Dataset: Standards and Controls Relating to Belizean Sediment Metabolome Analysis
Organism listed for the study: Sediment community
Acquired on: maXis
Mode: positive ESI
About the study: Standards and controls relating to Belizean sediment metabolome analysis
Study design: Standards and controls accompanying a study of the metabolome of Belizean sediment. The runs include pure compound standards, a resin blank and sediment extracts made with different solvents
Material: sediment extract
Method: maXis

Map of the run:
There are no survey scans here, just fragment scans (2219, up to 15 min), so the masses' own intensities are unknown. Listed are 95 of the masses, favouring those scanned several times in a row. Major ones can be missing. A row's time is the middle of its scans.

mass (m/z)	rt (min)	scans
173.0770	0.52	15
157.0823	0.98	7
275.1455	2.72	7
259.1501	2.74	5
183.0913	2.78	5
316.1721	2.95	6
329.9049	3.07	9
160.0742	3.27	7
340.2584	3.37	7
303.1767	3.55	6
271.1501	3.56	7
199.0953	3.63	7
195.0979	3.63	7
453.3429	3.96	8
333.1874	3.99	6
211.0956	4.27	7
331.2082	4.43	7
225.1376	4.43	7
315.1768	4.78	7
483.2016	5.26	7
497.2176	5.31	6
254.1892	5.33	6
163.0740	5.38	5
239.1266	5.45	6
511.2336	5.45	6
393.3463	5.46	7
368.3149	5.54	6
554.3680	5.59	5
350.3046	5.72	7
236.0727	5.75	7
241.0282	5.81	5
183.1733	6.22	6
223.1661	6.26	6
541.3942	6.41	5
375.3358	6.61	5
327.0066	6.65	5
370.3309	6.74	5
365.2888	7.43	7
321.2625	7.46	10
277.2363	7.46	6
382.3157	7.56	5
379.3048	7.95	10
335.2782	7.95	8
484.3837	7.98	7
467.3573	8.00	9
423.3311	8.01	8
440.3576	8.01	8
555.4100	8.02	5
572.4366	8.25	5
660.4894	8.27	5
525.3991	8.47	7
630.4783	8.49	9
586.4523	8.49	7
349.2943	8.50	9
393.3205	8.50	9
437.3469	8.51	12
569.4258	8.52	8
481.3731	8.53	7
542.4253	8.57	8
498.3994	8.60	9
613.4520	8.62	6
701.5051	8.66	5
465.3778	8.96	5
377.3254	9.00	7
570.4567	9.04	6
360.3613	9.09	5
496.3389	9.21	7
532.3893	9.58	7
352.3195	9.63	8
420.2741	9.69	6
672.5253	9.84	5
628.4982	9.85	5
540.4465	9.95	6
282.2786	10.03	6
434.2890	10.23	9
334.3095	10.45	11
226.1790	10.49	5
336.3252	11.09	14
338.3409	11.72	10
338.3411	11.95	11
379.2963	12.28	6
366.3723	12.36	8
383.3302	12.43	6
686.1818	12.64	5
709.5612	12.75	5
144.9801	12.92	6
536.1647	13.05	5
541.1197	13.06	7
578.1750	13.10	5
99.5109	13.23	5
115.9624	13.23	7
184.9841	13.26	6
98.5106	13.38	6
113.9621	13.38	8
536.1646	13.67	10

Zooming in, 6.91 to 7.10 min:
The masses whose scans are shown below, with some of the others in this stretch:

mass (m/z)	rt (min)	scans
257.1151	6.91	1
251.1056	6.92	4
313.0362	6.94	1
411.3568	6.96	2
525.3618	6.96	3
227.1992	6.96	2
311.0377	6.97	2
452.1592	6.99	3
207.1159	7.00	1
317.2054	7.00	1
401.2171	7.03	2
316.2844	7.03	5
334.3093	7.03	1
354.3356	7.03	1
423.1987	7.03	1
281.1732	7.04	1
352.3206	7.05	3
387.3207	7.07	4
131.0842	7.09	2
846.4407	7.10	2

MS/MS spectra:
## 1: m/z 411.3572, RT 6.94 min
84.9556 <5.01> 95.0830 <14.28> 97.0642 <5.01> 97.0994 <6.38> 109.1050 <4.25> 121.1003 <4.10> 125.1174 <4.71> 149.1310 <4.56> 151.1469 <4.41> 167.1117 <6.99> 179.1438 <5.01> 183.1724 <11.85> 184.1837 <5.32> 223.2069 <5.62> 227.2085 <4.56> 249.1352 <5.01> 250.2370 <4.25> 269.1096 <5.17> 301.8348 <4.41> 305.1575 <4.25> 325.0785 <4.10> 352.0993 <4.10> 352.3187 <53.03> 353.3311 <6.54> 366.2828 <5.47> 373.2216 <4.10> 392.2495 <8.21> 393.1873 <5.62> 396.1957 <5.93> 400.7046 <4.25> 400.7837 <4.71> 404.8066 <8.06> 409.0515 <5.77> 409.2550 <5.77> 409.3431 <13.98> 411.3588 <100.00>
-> Fragments with one fitting formula: 151.1469 C11H19+, 149.1310 C11H17+, 121.1003 C9H13+, 97.0642 C6H9O+.

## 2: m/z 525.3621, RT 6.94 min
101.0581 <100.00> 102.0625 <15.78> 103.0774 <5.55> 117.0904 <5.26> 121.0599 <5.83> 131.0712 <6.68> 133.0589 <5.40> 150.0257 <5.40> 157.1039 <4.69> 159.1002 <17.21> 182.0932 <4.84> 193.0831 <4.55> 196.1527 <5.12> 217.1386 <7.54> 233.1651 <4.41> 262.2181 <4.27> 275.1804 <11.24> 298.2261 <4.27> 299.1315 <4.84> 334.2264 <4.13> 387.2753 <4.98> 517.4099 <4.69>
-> Ion formula C26H53O10+; adduct and structure open. Estimated probability 0.98.
Fragment ions: 299.1315: C11H23O9+; 159.1002: C8H15O3+; 117.0904: C6H13O2+; 101.0581: C5H9O2+

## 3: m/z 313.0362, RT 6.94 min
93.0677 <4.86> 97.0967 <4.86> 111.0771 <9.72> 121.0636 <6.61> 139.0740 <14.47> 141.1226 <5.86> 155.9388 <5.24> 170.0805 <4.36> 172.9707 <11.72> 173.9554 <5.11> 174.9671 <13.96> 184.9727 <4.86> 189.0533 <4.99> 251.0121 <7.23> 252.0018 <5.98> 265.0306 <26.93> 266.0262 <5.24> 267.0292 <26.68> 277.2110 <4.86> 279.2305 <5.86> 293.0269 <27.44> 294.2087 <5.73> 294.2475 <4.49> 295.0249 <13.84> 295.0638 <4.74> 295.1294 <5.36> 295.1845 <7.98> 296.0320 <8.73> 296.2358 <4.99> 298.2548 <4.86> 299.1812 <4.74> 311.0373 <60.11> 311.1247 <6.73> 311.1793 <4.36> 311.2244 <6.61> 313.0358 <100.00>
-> Mass differences fit H2O to 295.0249, CH2O2 to 267.0292, CH4S to 265.0306.

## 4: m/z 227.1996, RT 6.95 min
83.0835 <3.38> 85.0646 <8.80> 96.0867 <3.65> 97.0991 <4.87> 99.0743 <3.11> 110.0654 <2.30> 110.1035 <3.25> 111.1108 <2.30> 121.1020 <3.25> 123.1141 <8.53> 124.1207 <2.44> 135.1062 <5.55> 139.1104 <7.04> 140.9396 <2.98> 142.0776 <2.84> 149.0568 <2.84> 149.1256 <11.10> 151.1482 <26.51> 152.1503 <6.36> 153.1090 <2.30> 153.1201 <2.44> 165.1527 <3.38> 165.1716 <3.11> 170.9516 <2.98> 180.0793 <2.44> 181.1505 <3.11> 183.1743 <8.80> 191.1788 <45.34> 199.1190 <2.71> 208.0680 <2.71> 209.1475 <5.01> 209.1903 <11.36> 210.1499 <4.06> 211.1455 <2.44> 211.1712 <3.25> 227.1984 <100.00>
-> Ion C14H27O2+, likely [M+H]+ of C14H26O2; structure open.

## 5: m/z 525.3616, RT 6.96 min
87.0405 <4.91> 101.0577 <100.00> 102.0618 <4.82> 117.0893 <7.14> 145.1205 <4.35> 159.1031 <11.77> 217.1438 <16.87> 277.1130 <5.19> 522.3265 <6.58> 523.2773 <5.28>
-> Ion formula probably C26H53O10+. Much of the strong signal is not assigned to this ion.

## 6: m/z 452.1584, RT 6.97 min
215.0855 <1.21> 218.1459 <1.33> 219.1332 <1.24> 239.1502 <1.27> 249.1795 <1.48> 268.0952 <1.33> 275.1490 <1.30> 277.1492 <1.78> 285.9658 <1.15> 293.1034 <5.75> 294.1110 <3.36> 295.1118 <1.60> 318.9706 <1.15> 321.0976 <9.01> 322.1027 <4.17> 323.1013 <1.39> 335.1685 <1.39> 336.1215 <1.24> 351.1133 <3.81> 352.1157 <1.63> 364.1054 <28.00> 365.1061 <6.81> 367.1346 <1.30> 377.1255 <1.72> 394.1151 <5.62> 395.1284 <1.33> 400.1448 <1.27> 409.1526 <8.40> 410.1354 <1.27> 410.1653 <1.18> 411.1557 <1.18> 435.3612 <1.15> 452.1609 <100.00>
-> Unassigned.

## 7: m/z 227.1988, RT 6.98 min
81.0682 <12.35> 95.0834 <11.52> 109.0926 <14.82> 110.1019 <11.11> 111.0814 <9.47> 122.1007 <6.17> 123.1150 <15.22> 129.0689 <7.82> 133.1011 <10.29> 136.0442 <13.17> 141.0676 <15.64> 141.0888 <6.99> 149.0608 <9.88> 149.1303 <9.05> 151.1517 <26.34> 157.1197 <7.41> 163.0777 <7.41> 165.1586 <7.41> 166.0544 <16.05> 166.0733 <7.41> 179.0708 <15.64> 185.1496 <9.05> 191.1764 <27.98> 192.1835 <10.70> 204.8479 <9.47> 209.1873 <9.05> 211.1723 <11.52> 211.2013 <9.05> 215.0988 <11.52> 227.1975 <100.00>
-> Ion formula C14H27O2+; adduct and structure open. This scan alone may not settle the call. Much of the strong signal is not assigned to this ion.

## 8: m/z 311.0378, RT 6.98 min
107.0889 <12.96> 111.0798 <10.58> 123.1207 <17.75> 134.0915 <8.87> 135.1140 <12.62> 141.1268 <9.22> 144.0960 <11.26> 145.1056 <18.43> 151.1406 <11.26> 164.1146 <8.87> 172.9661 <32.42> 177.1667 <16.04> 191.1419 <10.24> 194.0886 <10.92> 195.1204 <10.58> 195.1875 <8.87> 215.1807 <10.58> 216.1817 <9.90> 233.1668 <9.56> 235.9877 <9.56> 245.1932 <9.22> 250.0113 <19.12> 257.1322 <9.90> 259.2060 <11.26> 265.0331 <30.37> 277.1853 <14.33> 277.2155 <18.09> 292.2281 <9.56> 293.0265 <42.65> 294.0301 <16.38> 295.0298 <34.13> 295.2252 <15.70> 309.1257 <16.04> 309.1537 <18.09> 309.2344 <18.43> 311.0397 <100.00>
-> Mass differences fit H2O to 293.0265.

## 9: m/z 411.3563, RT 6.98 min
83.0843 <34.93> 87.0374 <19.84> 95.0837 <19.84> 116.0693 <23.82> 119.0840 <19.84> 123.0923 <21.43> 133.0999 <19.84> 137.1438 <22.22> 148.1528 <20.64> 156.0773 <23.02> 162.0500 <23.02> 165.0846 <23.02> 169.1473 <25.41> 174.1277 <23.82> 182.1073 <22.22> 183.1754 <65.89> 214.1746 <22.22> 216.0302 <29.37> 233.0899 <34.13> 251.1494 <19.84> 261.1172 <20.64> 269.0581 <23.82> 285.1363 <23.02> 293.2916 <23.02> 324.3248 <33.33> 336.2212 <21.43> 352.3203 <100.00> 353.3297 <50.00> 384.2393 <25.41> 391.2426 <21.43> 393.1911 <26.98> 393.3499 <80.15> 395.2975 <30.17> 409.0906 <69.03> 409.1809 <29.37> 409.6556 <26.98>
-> Fragments with one fitting formula: 133.0999 C10H13+, 119.0840 C9H11+, 116.0693 C5H10NO2+, 83.0843 C6H11+.

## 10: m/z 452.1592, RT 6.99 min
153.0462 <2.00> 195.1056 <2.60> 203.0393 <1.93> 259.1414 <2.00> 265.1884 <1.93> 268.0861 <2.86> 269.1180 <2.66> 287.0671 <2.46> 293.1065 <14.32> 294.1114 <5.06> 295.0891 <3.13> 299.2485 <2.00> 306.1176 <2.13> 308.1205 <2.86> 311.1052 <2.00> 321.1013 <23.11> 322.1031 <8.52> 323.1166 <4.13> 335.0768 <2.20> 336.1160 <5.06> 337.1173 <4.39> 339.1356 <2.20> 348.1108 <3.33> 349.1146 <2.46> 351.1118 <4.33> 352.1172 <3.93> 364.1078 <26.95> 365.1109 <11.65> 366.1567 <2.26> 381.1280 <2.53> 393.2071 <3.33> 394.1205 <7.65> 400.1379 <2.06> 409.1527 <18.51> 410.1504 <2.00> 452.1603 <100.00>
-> Mass differences fit HNCO to 409.1527, C5H7NO3 to 323.1166.

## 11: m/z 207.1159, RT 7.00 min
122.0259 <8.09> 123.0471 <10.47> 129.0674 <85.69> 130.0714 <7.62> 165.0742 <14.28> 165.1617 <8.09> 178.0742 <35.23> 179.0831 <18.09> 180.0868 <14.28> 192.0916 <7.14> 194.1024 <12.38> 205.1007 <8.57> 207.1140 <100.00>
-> Ion formula probably C16H15+. The call may need more than this one scan. Much of the strong signal is not assigned to this ion.

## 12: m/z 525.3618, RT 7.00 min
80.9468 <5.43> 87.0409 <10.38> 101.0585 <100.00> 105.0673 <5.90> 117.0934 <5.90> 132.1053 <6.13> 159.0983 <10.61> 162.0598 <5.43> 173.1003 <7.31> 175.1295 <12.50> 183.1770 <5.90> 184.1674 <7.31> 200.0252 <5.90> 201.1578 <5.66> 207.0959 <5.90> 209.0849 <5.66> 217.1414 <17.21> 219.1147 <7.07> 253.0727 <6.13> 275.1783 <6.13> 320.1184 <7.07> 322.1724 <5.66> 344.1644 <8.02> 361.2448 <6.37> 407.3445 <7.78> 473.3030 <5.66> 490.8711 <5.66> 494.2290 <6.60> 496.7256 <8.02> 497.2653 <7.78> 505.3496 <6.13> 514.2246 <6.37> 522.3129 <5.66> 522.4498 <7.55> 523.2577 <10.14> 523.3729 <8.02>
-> Ion formula C26H53O10+; adduct and structure open. Estimated probability 0.95.
Candidates for C26H52O10 [M+H]+, with the chance of each: CC(=O)OCCCOCCCOCCCOCCCOCCCOCCCOCCCOCCCO: 13%; other: 87%
Fragment ions: 275.1783: C21H23+; 219.1147: C17H15+; 217.1414: C11H21O4+; 101.0585: C5H9O2+

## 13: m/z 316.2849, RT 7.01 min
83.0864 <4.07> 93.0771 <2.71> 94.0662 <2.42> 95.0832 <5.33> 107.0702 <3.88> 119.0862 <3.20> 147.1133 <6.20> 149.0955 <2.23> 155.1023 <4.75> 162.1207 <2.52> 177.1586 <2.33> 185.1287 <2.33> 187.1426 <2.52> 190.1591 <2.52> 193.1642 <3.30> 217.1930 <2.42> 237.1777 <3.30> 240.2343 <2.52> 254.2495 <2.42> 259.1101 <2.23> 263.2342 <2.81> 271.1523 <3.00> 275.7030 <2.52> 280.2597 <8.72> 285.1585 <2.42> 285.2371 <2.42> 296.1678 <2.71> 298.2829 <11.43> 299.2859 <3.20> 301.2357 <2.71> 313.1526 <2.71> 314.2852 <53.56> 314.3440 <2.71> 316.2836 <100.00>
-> Ion formula C18H38NO3+; adduct and structure open. This scan alone may not settle the call.

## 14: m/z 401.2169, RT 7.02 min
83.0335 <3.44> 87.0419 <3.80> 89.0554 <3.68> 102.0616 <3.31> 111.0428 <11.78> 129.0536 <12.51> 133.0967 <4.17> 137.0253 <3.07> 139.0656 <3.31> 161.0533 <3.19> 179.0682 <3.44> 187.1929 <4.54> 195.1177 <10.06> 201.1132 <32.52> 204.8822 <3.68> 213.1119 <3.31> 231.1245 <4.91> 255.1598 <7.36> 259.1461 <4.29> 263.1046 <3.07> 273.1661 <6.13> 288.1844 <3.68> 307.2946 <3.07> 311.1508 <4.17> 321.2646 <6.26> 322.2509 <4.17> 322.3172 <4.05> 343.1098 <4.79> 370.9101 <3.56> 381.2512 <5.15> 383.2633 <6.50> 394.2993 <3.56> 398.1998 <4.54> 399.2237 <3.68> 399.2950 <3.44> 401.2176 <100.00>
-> The ion at 201.1132 would be the monomer if this is a proton-bound dimer. Fragments with one fitting formula: 133.0967 C5H13N2O2+, 129.0536 C6H9O3+.

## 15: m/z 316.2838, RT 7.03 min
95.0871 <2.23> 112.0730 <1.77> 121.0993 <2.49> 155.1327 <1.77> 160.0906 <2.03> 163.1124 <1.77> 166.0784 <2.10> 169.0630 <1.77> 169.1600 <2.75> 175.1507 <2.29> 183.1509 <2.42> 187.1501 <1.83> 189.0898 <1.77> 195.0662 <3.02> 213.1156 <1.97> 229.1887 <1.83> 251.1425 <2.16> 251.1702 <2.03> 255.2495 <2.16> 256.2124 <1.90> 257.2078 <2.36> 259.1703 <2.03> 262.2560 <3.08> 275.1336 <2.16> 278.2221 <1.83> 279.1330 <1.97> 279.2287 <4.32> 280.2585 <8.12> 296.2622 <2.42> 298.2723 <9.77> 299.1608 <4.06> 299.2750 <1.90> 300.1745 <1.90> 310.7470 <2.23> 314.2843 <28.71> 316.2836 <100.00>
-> Ion formula probably C18H38NO3+.

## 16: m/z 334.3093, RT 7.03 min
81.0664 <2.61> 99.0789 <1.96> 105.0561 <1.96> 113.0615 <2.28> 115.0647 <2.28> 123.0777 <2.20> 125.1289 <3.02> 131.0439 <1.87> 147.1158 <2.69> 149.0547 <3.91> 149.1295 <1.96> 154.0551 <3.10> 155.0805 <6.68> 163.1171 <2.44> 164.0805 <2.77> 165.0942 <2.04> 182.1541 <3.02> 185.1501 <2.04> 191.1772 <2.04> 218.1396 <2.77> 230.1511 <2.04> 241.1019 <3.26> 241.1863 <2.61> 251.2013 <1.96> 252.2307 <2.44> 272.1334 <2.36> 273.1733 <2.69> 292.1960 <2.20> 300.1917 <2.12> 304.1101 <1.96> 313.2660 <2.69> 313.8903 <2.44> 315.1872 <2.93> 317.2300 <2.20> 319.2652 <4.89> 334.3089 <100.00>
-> Ion formula probably C22H40NO+. Another ion of the same compound would help confirm this.

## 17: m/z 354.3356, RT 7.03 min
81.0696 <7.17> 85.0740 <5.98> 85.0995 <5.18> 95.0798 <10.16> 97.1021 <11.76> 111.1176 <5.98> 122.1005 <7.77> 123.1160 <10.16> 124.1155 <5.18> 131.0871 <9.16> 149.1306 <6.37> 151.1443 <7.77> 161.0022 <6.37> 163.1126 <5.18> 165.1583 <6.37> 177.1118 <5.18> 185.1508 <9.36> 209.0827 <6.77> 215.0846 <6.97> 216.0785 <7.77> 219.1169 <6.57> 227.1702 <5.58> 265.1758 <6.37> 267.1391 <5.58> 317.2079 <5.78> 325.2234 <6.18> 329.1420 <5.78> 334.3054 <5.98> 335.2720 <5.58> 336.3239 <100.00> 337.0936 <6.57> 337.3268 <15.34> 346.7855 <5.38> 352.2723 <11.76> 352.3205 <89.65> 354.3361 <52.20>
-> Ion formula C22H44NO2+; adduct and structure open.

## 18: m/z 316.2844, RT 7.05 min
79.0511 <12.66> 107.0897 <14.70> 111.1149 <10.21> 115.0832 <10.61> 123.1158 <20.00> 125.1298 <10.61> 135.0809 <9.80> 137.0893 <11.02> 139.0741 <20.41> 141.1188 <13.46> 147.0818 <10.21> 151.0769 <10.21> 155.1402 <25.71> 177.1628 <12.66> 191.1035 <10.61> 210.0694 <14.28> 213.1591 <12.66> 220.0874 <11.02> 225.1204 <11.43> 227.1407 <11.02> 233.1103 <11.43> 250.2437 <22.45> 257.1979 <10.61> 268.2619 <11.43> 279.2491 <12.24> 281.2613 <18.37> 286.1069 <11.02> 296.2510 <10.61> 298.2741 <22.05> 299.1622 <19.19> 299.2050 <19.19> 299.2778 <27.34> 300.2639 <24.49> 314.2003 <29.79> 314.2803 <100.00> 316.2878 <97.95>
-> No annotation.

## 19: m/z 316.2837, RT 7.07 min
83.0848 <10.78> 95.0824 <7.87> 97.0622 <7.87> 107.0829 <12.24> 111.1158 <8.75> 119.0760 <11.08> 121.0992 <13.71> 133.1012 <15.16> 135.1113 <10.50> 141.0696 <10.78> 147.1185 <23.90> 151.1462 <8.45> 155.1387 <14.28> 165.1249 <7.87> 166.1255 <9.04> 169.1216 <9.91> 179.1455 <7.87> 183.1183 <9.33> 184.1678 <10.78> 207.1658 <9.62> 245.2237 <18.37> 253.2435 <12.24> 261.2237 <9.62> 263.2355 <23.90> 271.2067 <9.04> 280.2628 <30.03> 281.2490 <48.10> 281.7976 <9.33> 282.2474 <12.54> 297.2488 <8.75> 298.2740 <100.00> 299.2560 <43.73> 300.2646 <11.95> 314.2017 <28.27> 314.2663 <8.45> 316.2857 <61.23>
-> Mass differences fit NH3 to 299.2560. Fragments with one fitting formula: 111.1158 C8H15+, 83.0848 C6H11+.

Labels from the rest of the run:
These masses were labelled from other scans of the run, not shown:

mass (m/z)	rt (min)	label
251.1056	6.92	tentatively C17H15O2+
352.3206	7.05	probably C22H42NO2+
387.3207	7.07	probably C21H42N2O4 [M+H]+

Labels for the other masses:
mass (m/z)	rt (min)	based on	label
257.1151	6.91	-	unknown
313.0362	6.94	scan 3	unknown
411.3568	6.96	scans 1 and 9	unknown
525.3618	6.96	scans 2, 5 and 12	C26H53O10+
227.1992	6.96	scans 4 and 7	probably C14H26O2 [M+H]+
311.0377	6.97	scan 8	unknown
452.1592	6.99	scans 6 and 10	unknown
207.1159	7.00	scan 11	tentatively C16H15+ (the spectrum may be mixed)
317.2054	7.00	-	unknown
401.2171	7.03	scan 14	unknown
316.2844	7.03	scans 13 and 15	probably C18H38NO3+
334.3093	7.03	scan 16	tentatively C22H40NO+
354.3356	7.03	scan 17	probably C22H44NO2+
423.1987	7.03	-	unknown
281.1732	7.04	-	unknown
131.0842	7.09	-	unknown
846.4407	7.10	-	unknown